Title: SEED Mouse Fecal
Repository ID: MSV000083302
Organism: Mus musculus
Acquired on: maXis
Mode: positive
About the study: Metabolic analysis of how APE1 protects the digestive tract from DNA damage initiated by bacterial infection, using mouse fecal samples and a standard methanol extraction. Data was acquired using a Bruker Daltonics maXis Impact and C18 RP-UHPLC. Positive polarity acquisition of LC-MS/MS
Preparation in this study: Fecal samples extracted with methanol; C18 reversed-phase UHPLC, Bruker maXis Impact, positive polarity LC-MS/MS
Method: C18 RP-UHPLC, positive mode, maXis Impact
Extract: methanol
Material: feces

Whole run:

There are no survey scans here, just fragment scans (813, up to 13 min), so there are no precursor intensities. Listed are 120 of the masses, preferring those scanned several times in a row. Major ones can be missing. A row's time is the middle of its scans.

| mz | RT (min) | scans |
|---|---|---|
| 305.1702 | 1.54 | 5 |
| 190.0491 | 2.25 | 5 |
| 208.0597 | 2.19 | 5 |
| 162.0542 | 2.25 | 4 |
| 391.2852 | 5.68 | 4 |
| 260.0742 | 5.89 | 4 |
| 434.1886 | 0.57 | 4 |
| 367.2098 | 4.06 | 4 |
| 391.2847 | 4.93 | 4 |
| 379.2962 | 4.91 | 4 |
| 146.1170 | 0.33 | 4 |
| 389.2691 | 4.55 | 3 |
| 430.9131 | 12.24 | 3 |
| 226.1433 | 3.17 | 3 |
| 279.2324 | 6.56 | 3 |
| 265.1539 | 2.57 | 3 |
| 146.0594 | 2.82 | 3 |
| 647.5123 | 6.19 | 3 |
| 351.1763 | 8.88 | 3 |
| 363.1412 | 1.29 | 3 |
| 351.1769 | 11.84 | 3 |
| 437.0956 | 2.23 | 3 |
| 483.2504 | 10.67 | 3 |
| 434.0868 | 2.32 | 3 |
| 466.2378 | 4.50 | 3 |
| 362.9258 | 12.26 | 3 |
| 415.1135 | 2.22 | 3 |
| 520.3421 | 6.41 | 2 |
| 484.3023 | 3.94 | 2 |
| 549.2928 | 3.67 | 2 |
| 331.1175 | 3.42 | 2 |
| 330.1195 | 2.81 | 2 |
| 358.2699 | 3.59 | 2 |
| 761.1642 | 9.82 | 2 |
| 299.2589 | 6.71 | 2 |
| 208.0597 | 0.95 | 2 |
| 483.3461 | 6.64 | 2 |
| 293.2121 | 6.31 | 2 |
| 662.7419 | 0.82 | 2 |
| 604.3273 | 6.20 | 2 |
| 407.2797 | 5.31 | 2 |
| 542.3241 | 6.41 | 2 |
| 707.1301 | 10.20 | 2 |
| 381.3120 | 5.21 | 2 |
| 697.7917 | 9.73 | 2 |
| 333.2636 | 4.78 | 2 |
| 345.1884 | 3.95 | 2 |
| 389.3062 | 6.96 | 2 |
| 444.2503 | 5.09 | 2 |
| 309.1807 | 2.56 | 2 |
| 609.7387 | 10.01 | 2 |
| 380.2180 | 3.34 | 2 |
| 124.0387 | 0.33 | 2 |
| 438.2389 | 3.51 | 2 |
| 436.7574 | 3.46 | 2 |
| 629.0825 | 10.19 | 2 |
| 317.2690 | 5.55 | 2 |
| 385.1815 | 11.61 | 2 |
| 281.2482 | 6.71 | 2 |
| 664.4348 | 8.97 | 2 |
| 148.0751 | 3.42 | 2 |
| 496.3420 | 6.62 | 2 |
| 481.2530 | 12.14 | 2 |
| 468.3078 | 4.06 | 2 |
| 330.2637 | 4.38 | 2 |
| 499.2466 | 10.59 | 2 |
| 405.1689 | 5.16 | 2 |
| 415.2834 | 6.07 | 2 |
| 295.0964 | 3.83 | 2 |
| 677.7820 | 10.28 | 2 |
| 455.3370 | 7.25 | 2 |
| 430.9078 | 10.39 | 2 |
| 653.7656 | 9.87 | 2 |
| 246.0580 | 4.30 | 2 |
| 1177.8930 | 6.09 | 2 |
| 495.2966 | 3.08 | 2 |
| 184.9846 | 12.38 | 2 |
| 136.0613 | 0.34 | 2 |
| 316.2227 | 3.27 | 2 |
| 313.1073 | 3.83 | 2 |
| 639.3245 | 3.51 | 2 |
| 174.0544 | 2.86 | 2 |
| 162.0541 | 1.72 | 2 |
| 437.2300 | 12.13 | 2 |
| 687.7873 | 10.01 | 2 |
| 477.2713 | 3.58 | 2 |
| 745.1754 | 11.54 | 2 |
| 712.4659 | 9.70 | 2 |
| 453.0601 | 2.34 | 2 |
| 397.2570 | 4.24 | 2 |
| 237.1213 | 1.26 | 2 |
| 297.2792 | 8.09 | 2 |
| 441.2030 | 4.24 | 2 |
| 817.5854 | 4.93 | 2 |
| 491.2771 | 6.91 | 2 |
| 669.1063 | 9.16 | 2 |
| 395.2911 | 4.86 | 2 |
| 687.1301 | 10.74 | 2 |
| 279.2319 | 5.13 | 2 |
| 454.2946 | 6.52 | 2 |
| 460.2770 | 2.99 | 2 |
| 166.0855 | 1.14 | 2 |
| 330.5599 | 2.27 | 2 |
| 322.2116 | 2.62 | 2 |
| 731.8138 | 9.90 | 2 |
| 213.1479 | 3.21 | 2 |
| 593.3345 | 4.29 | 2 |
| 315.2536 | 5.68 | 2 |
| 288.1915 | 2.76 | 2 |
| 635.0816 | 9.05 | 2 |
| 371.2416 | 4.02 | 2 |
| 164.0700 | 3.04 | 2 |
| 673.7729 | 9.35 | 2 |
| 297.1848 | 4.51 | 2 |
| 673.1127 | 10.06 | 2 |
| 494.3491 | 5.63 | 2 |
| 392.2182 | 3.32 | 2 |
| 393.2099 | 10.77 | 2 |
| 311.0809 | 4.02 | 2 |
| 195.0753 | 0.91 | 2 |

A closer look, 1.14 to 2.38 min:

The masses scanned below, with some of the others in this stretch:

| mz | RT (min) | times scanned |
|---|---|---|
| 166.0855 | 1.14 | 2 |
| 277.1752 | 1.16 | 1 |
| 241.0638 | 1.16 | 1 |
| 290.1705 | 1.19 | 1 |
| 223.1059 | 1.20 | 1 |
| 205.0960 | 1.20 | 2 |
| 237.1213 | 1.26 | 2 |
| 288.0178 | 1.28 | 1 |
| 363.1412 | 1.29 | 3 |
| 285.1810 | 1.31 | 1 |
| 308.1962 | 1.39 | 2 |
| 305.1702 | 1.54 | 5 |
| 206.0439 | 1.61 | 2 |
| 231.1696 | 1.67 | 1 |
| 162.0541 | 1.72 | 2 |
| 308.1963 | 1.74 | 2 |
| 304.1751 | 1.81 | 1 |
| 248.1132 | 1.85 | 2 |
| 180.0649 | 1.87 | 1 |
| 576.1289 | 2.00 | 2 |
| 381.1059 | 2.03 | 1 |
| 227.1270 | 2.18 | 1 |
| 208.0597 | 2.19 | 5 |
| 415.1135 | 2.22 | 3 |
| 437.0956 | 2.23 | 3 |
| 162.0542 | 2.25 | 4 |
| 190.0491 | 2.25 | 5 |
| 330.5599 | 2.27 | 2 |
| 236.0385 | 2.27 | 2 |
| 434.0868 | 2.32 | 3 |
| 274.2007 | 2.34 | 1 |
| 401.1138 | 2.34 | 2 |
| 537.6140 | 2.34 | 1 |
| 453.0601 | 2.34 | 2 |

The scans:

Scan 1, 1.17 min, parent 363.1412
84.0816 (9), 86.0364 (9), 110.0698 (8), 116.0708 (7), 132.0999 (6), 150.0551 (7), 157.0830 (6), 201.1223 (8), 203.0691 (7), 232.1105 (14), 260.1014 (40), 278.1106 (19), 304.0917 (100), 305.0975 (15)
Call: Small ions: 116.0708 C5H10NO2+, 84.0816 C5H10N+.

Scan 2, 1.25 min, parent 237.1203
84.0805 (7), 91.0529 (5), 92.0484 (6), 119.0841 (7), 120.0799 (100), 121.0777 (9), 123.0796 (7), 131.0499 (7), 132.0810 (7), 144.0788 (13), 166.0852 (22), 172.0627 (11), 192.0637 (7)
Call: Small ions: 84.0805 C5H10N+.

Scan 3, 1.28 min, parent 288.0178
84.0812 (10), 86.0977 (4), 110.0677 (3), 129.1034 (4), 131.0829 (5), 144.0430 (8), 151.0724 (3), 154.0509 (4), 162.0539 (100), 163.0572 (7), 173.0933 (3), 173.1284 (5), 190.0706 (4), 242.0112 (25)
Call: Likely formula C10H9NO7S ([M+H]+, ion C10H10NO7S+). This scan alone may not settle the call. (p = 0.90).
Peak formulas, by exact mass:
  242.0112 C9H8NO5S+ (loss of CH2O2)
  162.0539 C9H8NO2+ (loss of CH2O5S)
  154.0509 C7H8NO3+ (loss of C3H2O4S)
  144.0430 C9H6NO+ (loss of CH4O6S)
Ranked candidates for C10H9NO7S [M+H]+:
  O=C(O)CC1C(=O)Nc2ccc(OS(=O)(=O)O)cc21 (in silico): 0.12
  something else: 0.88

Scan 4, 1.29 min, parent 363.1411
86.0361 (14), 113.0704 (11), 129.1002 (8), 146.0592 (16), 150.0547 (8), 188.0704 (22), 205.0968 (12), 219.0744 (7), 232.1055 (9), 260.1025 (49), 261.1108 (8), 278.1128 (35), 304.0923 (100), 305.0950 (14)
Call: Ranked ion formulas (unconfirmed): C14H23N2O9+, score 0.30.

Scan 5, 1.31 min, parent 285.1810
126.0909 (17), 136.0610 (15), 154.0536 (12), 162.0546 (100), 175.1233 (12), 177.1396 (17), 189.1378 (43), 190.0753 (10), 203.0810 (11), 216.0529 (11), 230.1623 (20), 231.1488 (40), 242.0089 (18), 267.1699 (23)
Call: Best ion formula, uncertain: C14H25N2O4+. Another ion of the same compound would help confirm this. (p = 0.58).
Peak formulas, by exact mass:
  267.1699 C14H23N2O3+ (loss of H2O)
  231.1488 C14H19N2O+ (loss of 3 H2O)
  189.1378 C12H17N2+
  177.1396 C11H17N2+ (loss of C3H8O4)
  175.1233 C11H15N2+
  136.0610 C4H10NO4+ (loss of C10H15N)
  126.0909 C7H12NO+ (loss of C7H13NO3)

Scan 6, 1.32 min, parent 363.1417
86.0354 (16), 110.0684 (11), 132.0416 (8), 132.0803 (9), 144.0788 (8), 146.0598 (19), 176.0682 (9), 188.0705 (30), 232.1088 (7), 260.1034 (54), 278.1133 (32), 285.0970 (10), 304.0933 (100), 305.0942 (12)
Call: No annotation.

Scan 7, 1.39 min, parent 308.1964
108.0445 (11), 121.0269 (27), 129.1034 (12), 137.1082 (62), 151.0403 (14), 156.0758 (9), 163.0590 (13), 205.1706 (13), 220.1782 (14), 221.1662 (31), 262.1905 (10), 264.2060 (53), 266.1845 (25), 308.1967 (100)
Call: Best ion formula, uncertain: C16H26N3O3+. This scan alone may not settle the call. (p = 0.82).
Peak formulas, by exact mass:
  308.1967 C16H26N3O3+ (precursor)
  266.1845 C14H24N3O2+ (loss of C2H2O)
  264.2060 C15H26N3O+ (loss of CO2)
  262.1905 C15H24N3O+ (loss of CH2O2)
  221.1662 C13H21N2O+ (loss of C3H5NO2)
  205.1706 C13H21N2+ (loss of C3H5NO3)
  156.0758 C6H10N3O2+ (loss of C10H16O)
  151.0403 C8H7O3+ (loss of C8H19N3)
  137.1082 C8H13N2+ (loss of C8H13NO3)
  129.1034 C6H13N2O+ (loss of C10H13NO2)
  108.0445 C6H6NO+

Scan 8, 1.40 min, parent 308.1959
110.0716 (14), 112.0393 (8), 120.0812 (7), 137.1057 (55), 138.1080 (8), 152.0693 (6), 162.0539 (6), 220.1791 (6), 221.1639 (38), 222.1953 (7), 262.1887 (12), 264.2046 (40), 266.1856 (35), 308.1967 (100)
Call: Likely formula C16H25N3O3 ([M+H]+, ion C16H26N3O3+). This scan alone may not settle the call. (p = 0.72).
Peak formulas, by exact mass:
  308.1967 C16H26N3O3+ (precursor)
  266.1856 C14H24N3O2+ (loss of C2H2O)
  264.2046 C15H26N3O+ (loss of CO2)
  262.1887 C15H24N3O+ (loss of CH2O2)
  222.1953 C13H24N3+ (loss of C3H2O3)
  221.1639 C13H21N2O+ (loss of C3H5NO2)
  220.1791 C13H22N3+ (loss of C3H4O3)
  162.0539 C9H8NO2+ (loss of C7H18N2O)
  152.0693 C8H10NO2+ (loss of C8H16N2O)
  137.1057 C8H13N2+ (loss of C8H13NO3)
  120.0812 C8H10N+ (loss of C8H16N2O3)
  112.0393 C5H6NO2+ (loss of C11H20N2O)
  110.0716 C5H8N3+ (loss of C11H18O3)

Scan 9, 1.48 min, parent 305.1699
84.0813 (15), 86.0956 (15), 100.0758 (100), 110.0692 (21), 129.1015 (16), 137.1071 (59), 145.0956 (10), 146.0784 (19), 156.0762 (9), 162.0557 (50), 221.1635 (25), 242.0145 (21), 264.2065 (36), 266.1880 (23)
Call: Likely formula C13H24N2O6 ([M+H]+, ion C13H25N2O6+). (p = 0.85).
Peak formulas, by exact mass:
  162.0557 C9H8NO2+
  145.0956 C6H13N2O2+ (loss of C7H12O4)
  137.1071 C8H13N2+ (loss of C5H12O6)
  129.1015 C6H13N2O+ (loss of C7H12O5)
  100.0758 C5H10NO+
  86.0956 C5H12N+
  84.0813 C5H10N+

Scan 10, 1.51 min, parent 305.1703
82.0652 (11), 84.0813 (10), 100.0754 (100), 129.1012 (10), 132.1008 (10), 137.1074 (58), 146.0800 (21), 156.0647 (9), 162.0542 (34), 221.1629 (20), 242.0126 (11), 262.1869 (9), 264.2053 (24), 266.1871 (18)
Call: Likely formula C13H24N2O6 ([M+H]+, ion C13H25N2O6+). (p = 0.86).
Peak formulas, by exact mass:
  162.0542 C9H8NO2+
  156.0647 C7H10NO3+ (loss of C6H15NO3)
  146.0800 C6H12NO3+ (loss of C7H13NO3)
  137.1074 C8H13N2+ (loss of C5H12O6)
  132.1008 C6H14NO2+ (loss of C7H11NO4)
  129.1012 C6H13N2O+ (loss of C7H12O5)
  100.0754 C5H10NO+
  84.0813 C5H10N+
  82.0652 C5H8N+

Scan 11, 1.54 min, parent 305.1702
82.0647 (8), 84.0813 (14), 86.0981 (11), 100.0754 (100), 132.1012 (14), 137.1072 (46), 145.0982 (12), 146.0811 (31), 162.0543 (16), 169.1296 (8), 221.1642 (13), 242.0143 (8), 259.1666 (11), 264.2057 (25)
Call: Likely formula C13H24N2O6 ([M+H]+, ion C13H25N2O6+). (p = 0.87).
Peak formulas, by exact mass:
  259.1666 C12H23N2O4+ (loss of CH2O2)
  162.0543 C9H8NO2+
  146.0811 C6H12NO3+ (loss of C7H13NO3)
  145.0982 C6H13N2O2+ (loss of C7H12O4)
  137.1072 C8H13N2+ (loss of C5H12O6)
  132.1012 C6H14NO2+ (loss of C7H11NO4)
  100.0754 C5H10NO+
  84.0813 C5H10N+
  82.0647 C5H8N+

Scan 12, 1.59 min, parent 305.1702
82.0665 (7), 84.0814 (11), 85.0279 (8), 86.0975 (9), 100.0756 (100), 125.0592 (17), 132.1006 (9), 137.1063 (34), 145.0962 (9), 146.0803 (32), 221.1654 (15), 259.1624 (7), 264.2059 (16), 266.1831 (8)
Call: Likely formula C13H24N2O6 ([M+H]+, ion C13H25N2O6+). (p = 0.85).
Peak formulas, by exact mass:
  146.0803 C6H12NO3+ (loss of C7H13NO3)
  145.0962 C6H13N2O2+ (loss of C7H12O4)
  137.1063 C8H13N2+ (loss of C5H12O6)
  132.1006 C6H14NO2+ (loss of C7H11NO4)
  125.0592 C7H9O2+ (loss of C6H16N2O4)
  100.0756 C5H10NO+
  86.0975 C5H12N+
  85.0279 C4H5O2+
  84.0814 C5H10N+
  82.0665 C5H8N+

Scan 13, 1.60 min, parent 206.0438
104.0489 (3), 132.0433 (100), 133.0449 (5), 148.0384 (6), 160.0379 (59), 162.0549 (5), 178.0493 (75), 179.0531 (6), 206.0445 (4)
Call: [M+H]+ of xanthurenic acid (C10H7NO4); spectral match. O=C(O)c1cc(O)c2cccc(O)c2n1 No standard was run, so an isomer is possible. Compound class: Quinolines and derivatives.
Peak formulas, by exact mass:
  206.0445 C10H8NO4+ (precursor)
  178.0493 C9H8NO3+ (loss of CO)
  160.0379 C9H6NO2+ (loss of CH2O2)
  132.0433 C8H6NO+ (loss of C2H2O3)
  104.0489 C7H6N+ (loss of C3H2O4)

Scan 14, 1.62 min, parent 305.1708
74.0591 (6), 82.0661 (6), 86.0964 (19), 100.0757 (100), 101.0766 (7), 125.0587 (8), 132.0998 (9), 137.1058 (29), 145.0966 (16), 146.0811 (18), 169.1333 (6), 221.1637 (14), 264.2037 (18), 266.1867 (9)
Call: Likely formula C13H24N2O6 ([M+H]+, ion C13H25N2O6+). (p = 0.86).
Peak formulas, by exact mass:
  169.1333 C9H17N2O+ (loss of C4H8O5)
  146.0811 C6H12NO3+ (loss of C7H13NO3)
  145.0966 C6H13N2O2+ (loss of C7H12O4)
  137.1058 C8H13N2+ (loss of C5H12O6)
  125.0587 C7H9O2+ (loss of C6H16N2O4)
  100.0757 C5H10NO+
  86.0964 C5H12N+
  82.0661 C5H8N+
  74.0591 C3H8NO+

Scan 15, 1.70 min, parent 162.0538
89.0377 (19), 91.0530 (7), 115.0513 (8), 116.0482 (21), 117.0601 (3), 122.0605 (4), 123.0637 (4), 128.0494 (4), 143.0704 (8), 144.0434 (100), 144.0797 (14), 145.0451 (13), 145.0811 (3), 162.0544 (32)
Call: Likely formula C9H7NO2 ([M+H]+, ion C9H8NO2+). (p = 0.98).
Peak formulas, by exact mass:
  162.0544 C9H8NO2+ (precursor)
  144.0434 C9H6NO+ (loss of H2O)
  116.0482 C8H6N+ (loss of CH2O2)
  91.0530 C7H7+ (loss of C2HNO2)
  89.0377 C7H5+ (loss of C2H3NO2)
Ranked candidates for C9H7NO2 [M+H]+:
  2,4-Quinolinediol, Oc1cc(O)c2ccccc2n1: 0.14
  2,8-Quinolinediol, O=c1ccc2cccc(O)c2[nH]1: 0.06
  quinoline-2,6-diol, Oc1ccc2nc(O)ccc2c1: 0.04
  7-hydroxy-1H-quinolin-2-one, O=c1ccc2ccc(O)cc2[nH]1: 0.04
  something else: 0.72

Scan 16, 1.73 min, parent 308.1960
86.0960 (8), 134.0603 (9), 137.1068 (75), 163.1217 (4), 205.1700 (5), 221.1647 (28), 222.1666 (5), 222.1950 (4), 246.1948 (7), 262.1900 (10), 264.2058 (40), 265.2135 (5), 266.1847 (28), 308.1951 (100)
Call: Likely formula C16H25N3O3 ([M+H]+, ion C16H26N3O3+). (p = 0.74). Likely class: Carboxylic acids and derivatives. This scan alone may not settle the call.
Peak formulas, by exact mass:
  308.1951 C16H26N3O3+ (precursor)
  266.1847 C14H24N3O2+ (loss of C2H2O)
  264.2058 C15H26N3O+ (loss of CO2)
  262.1900 C15H24N3O+ (loss of CH2O2)
  246.1948 C15H24N3+ (loss of CH2O3)
  222.1950 C13H24N3+ (loss of C3H2O3)
  221.1647 C13H21N2O+ (loss of C3H5NO2)
  205.1700 C13H21N2+ (loss of C3H5NO3)
  163.1217 C10H15N2+ (loss of C6H11NO3)
  137.1068 C8H13N2+ (loss of C8H13NO3)
  134.0603 C8H8NO+ (loss of C8H18N2O2)
  86.0960 C5H12N+

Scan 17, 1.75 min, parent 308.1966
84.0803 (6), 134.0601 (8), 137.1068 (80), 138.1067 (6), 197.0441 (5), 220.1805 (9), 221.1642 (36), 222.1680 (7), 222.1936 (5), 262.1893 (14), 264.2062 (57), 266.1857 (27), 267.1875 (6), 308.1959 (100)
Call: Likely formula C16H25N3O3 ([M+H]+, ion C16H26N3O3+). (p = 0.75). Likely class: Carboxylic acids and derivatives. This scan alone may not settle the call.
Peak formulas, by exact mass:
  308.1959 C16H26N3O3+ (precursor)
  266.1857 C14H24N3O2+ (loss of C2H2O)
  264.2062 C15H26N3O+ (loss of CO2)
  262.1893 C15H24N3O+ (loss of CH2O2)
  221.1642 C13H21N2O+ (loss of C3H5NO2)
  220.1805 C13H22N3+ (loss of C3H4O3)
  137.1068 C8H13N2+ (loss of C8H13NO3)
  134.0601 C8H8NO+ (loss of C8H18N2O2)
  84.0803 C5H10N+

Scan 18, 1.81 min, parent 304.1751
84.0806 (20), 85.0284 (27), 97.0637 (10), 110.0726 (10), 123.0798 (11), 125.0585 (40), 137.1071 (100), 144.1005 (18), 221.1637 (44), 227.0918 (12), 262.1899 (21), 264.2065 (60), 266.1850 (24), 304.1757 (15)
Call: Small ions: 85.0284 C4H5O2+, 84.0806 C5H10N+. Possible markers: 84.0806 (lysine or pipecolate immonium).

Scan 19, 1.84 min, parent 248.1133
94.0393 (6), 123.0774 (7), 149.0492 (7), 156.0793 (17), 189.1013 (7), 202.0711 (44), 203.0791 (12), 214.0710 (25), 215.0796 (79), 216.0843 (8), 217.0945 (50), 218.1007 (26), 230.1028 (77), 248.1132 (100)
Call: Likely formula C11H13N5O2 ([M+H]+, ion C11H14N5O2+). (p = 0.75).
Peak formulas, by exact mass:
  248.1132 C11H14N5O2+ (precursor)
  230.1028 C11H12N5O+ (loss of H2O)
  214.0710 C10H8N5O+
  202.0711 C9H8N5O+ (loss of C2H6O)
  94.0393 C4H4N3+ (loss of C7H10N2O2)
Ranked candidates for C11H13N5O2 [M+H]+:
  CC(CO)c1cn2c3nc[nH]c3c(=O)n(C)c2n1 (in silico): 0.17
  something else: 0.83

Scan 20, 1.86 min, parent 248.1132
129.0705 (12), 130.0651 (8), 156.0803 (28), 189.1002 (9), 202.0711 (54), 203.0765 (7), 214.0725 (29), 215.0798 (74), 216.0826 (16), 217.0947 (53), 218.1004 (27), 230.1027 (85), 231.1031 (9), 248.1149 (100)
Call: Likely formula C11H13N5O2 ([M+H]+, ion C11H14N5O2+). (p = 0.84).
Peak formulas, by exact mass:
  248.1149 C11H14N5O2+ (precursor)
  230.1027 C11H12N5O+ (loss of H2O)
  214.0725 C10H8N5O+
  202.0711 C9H8N5O+ (loss of C2H6O)
  130.0651 C9H8N+ (loss of C2H6N4O2)
Ranked candidates for C11H13N5O2 [M+H]+:
  CC(CO)c1cn2c3nc[nH]c3c(=O)n(C)c2n1 (in silico): 0.14
  something else: 0.86

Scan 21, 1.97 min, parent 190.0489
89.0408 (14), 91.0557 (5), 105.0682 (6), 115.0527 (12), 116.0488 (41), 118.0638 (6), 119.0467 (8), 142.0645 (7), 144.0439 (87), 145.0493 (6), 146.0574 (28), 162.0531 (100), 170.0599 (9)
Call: Best ion formula, uncertain: C10H8NO3+. This scan alone may not settle the call.

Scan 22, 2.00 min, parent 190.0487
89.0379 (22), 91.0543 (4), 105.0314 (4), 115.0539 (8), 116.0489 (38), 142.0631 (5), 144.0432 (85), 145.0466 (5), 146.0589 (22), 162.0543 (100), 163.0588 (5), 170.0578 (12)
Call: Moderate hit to Kynurenic acid, c12ccccc1nc(C(=O)O)cc2O; C10H7NO3 as [M+H]+. The formula is firmer than the structure. Ambiguous: 1-oxo-1,2-dihydroisoquinoline-3-carboxylic acid (O=C(O)c1cc2ccccc2c(=O)[nH]1) fits too. Belongs to Organoheterocyclic compounds > Quinolines and derivatives.
Peak formulas, by exact mass:
  162.0543 C9H8NO2+ (loss of CO)
  144.0432 C9H6NO+ (loss of CH2O2)
  116.0489 C8H6N+ (loss of C2H2O3)
  89.0379 C7H5+ (loss of C3H3NO3)

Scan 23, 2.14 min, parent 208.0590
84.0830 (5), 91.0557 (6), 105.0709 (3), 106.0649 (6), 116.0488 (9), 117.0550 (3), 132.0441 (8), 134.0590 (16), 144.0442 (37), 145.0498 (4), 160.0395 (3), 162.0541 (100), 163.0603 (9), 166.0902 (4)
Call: Likely formula C10H9NO4 ([M+H]+, ion C10H10NO4+). (p = 0.98). Likely class: Indoles and derivatives.
Peak formulas, by exact mass:
  162.0541 C9H8NO2+ (loss of CH2O2)
  144.0442 C9H6NO+ (loss of CH2O2 + H2O)
  134.0590 C8H8NO+ (loss of C2H2O3)
  132.0441 C8H6NO+ (loss of C2H4O3)
  116.0488 C8H6N+ (loss of C2H4O4)
  106.0649 C7H8N+ (loss of C3H2O4)
  91.0557 C7H7+ (loss of C3H3NO4)
Ranked candidates for C10H9NO4 [M+H]+:
  2-(7-hydroxy-2-oxo-1,3-dihydroindol-3-yl)acetic acid, O=C(O)CC1C(=O)Nc2c(O)cccc21: 0.14
  2-(6-hydroxy-2-oxo-1,3-dihydroindol-3-yl)acetic acid, O=C(O)CC1C(=O)Nc2cc(O)ccc21: 0.05
  2-(5-hydroxy-2-oxo-1,3-dihydroindol-3-yl)acetic acid, O=C(O)CC1C(=O)Nc2ccc(O)cc21 (in silico): 0.03
  something else: 0.78

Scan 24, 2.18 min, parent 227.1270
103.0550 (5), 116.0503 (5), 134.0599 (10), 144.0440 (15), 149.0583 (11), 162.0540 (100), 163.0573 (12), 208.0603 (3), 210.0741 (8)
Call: Best ion formula, uncertain: C12H19O4+. This scan alone may not settle the call. Some main peaks are unassigned, so the spectrum may be mixed.

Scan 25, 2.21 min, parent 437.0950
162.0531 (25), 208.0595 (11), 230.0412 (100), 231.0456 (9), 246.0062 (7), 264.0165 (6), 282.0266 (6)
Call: Comes out with scan 23, and the two masses fit one molecule, C10H9NO4, as [M+H]+ there and [2M+Na]+ here. The ion is then C20H18N2NaO8+.
Peak formulas, by exact mass:
  230.0412 C10H9NNaO4+
  162.0531 C7H9NNaO2+

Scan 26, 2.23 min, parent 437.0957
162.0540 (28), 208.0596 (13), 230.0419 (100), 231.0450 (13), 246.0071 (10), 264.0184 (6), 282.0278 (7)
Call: Comes out with scan 23, and the two masses fit one molecule, C10H9NO4, as [M+H]+ there and [2M+Na]+ here. The ion is then C20H18N2NaO8+.
Peak formulas, by exact mass:
  230.0419 C10H9NNaO4+

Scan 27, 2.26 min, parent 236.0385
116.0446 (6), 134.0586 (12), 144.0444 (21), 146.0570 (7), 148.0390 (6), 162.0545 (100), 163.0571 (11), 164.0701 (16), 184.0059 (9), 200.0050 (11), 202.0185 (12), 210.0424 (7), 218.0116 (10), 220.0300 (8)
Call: Ranked ion formulas (unconfirmed): C11H10NO3S+, score 0.45.

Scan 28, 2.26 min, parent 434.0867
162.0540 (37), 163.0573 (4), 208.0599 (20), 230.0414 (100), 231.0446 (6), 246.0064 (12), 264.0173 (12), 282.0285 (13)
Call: Ranked ion formulas (unconfirmed): C15H20N3O10S+, score 0.32.

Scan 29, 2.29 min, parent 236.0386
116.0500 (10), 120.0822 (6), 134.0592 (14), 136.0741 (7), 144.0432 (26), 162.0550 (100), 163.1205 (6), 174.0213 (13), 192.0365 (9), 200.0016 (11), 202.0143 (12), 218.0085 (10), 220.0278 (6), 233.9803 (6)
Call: Ranked ion formulas (unconfirmed): C11H10NO3S+, score 0.70. If right, neutral C11H9NO3S, [M+H]+. If C11H10NO3S+: fragment formulas: 162.0550 C9H8NO2+, 144.0432 C9H6NO+, 136.0741 C8H10NO+, 134.0592 C8H8NO+, 120.0822 C8H10N+, 116.0500 C8H6N+.

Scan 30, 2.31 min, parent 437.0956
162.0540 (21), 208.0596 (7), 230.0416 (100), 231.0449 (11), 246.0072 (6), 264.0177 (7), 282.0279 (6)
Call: Comes out with scan 23, and together they fit one molecule, C10H9NO4, as [M+H]+ there and [2M+Na]+ here. The ion is then C20H18N2NaO8+.
Peak formulas, by exact mass:
  230.0416 C10H9NNaO4+

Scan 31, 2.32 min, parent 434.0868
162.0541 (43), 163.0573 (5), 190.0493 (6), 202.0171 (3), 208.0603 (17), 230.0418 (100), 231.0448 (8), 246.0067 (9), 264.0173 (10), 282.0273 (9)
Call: Ranked ion formulas (unconfirmed): C15H20N3O10S+, score 0.34.

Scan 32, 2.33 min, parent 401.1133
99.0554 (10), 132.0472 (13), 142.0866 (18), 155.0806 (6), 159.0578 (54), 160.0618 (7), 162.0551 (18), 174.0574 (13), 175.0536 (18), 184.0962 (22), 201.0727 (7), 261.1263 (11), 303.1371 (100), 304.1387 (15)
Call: Tentatively S-acetylphosphopantotheine, CC(=O)SCCNC(=O)CCNC(=O)C(O)C(C)(C)COP(=O)(O)O (C13H25N2O8PS, [M+H]+). (p = 0.67). Likely class: Carboxylic acids and derivatives.
Peak formulas, by exact mass:
  303.1371 C13H23N2O4S+ (loss of H3PO4)
  184.0962 C9H14NO3+
  175.0536 C6H11N2O2S+
  174.0574 C7H12NO2S+
  162.0551 C9H8NO2+
  155.0806 C7H11N2O2+
  142.0866 C7H12NO2+
  132.0472 C5H10NOS+
  99.0554 C4H7N2O+
Ranked candidates for C13H25N2O8PS [M+H]+:
  S-acetylphosphopantotheine, CC(=O)SCCNC(=O)CCNC(=O)C(O)C(C)(C)COP(=O)(O)O: 0.67
  something else: 0.33

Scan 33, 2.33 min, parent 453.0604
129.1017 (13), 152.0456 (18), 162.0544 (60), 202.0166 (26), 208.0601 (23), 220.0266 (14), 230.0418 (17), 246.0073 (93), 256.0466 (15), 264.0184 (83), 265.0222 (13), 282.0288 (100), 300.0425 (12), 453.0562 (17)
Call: Ranked ion formulas (unconfirmed): C18H17N2O10S+, score 0.26.

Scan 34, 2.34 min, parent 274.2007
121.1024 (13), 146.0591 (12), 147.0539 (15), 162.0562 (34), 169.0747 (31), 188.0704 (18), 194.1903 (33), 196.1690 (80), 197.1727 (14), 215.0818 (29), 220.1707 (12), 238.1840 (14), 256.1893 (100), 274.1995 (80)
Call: Likely formula C14H27NO4 ([M+H]+, ion C14H28NO4+). (p = 0.86).
Peak formulas, by exact mass:
  274.1995 C14H28NO4+ (precursor)
  256.1893 C14H26NO3+ (loss of H2O)
  220.1707 C14H22NO+ (loss of 3 H2O)
  196.1690 C12H22NO+ (loss of C2H6O3)
  194.1903 C13H24N+ (loss of CH4O4)
  121.1024 C9H13+
Ranked candidates for C14H27NO4 [M+H]+:
  CC1NC(CCCCCC(O)CC(=O)O)CCC1O (in silico): 0.15
  something else: 0.85

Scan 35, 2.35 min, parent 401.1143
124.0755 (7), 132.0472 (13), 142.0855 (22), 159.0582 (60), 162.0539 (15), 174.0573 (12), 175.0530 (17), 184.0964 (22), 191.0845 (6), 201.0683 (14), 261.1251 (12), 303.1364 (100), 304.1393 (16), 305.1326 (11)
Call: Tentatively S-acetylphosphopantotheine, CC(=O)SCCNC(=O)CCNC(=O)C(O)C(C)(C)COP(=O)(O)O (C13H25N2O8PS, [M+H]+). (p = 0.67). Likely class: Carboxylic acids and derivatives.
Peak formulas, by exact mass:
  303.1364 C13H23N2O4S+ (loss of H3PO4)
  184.0964 C9H14NO3+
  174.0573 C7H12NO2S+
  162.0539 C9H8NO2+
  142.0855 C7H12NO2+
  132.0472 C5H10NOS+
  124.0755 C7H10NO+
Ranked candidates for C13H25N2O8PS [M+H]+:
  S-acetylphosphopantotheine, CC(=O)SCCNC(=O)CCNC(=O)C(O)C(C)(C)COP(=O)(O)O: 0.67
  something else: 0.33

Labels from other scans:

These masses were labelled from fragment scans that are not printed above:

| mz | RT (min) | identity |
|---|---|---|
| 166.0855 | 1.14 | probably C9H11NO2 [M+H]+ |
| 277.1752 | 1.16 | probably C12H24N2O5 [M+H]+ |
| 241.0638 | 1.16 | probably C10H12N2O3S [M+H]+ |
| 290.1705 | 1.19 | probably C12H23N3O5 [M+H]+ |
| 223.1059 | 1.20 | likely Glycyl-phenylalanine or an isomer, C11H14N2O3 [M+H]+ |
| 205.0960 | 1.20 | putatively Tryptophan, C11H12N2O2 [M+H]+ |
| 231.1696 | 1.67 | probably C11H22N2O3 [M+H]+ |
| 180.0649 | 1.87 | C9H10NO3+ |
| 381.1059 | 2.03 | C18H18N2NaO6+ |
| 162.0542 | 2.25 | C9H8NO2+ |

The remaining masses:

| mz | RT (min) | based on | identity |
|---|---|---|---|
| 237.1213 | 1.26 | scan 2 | unknown |
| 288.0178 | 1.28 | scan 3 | probably C10H9NO7S [M+H]+ |
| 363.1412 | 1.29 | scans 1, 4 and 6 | unknown |
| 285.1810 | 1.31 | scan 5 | tentatively C14H25N2O4+ |
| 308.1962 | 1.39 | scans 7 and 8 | probably C16H25N3O3 [M+H]+ |
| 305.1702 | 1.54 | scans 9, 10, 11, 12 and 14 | probably C13H24N2O6 [M+H]+ |
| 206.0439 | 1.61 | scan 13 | putatively xanthurenic acid, C10H7NO4 [M+H]+ |
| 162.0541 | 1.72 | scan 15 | probably C9H7NO2 [M+H]+ |
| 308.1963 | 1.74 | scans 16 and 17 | probably C16H25N3O3 [M+H]+ |
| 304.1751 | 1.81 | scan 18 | unknown |
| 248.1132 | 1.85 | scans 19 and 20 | probably C11H13N5O2 [M+H]+ |
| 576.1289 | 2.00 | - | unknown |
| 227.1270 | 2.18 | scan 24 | tentatively C12H19O4+ (the spectrum may be mixed) |
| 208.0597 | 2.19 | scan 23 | probably C10H9NO4 [M+H]+ |
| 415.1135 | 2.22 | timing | probably [2M+H]+ of the molecule that gives 208.0597 (C10H9NO4) |
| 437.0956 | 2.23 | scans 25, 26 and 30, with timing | probably [2M+Na]+ of the molecule that gives 208.0597 (C10H9NO4) |
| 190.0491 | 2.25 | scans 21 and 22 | tentatively Kynurenic acid or an isomer, C10H7NO3 [M+H]+ |
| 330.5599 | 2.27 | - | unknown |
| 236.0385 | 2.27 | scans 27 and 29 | unknown |
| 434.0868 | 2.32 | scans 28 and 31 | unknown |
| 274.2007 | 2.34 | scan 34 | probably C14H27NO4 [M+H]+ |
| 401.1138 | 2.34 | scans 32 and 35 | tentatively S-acetylphosphopantotheine, C13H25N2O8PS [M+H]+ |
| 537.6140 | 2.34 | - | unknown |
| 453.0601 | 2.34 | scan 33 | unknown |

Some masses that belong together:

- At 2.19 min, 3 masses probably come from one molecule, C10H9NO4: 208.0597 [M+H]+, 415.1135 [2M+H]+ and 437.0956 [2M+Na]+.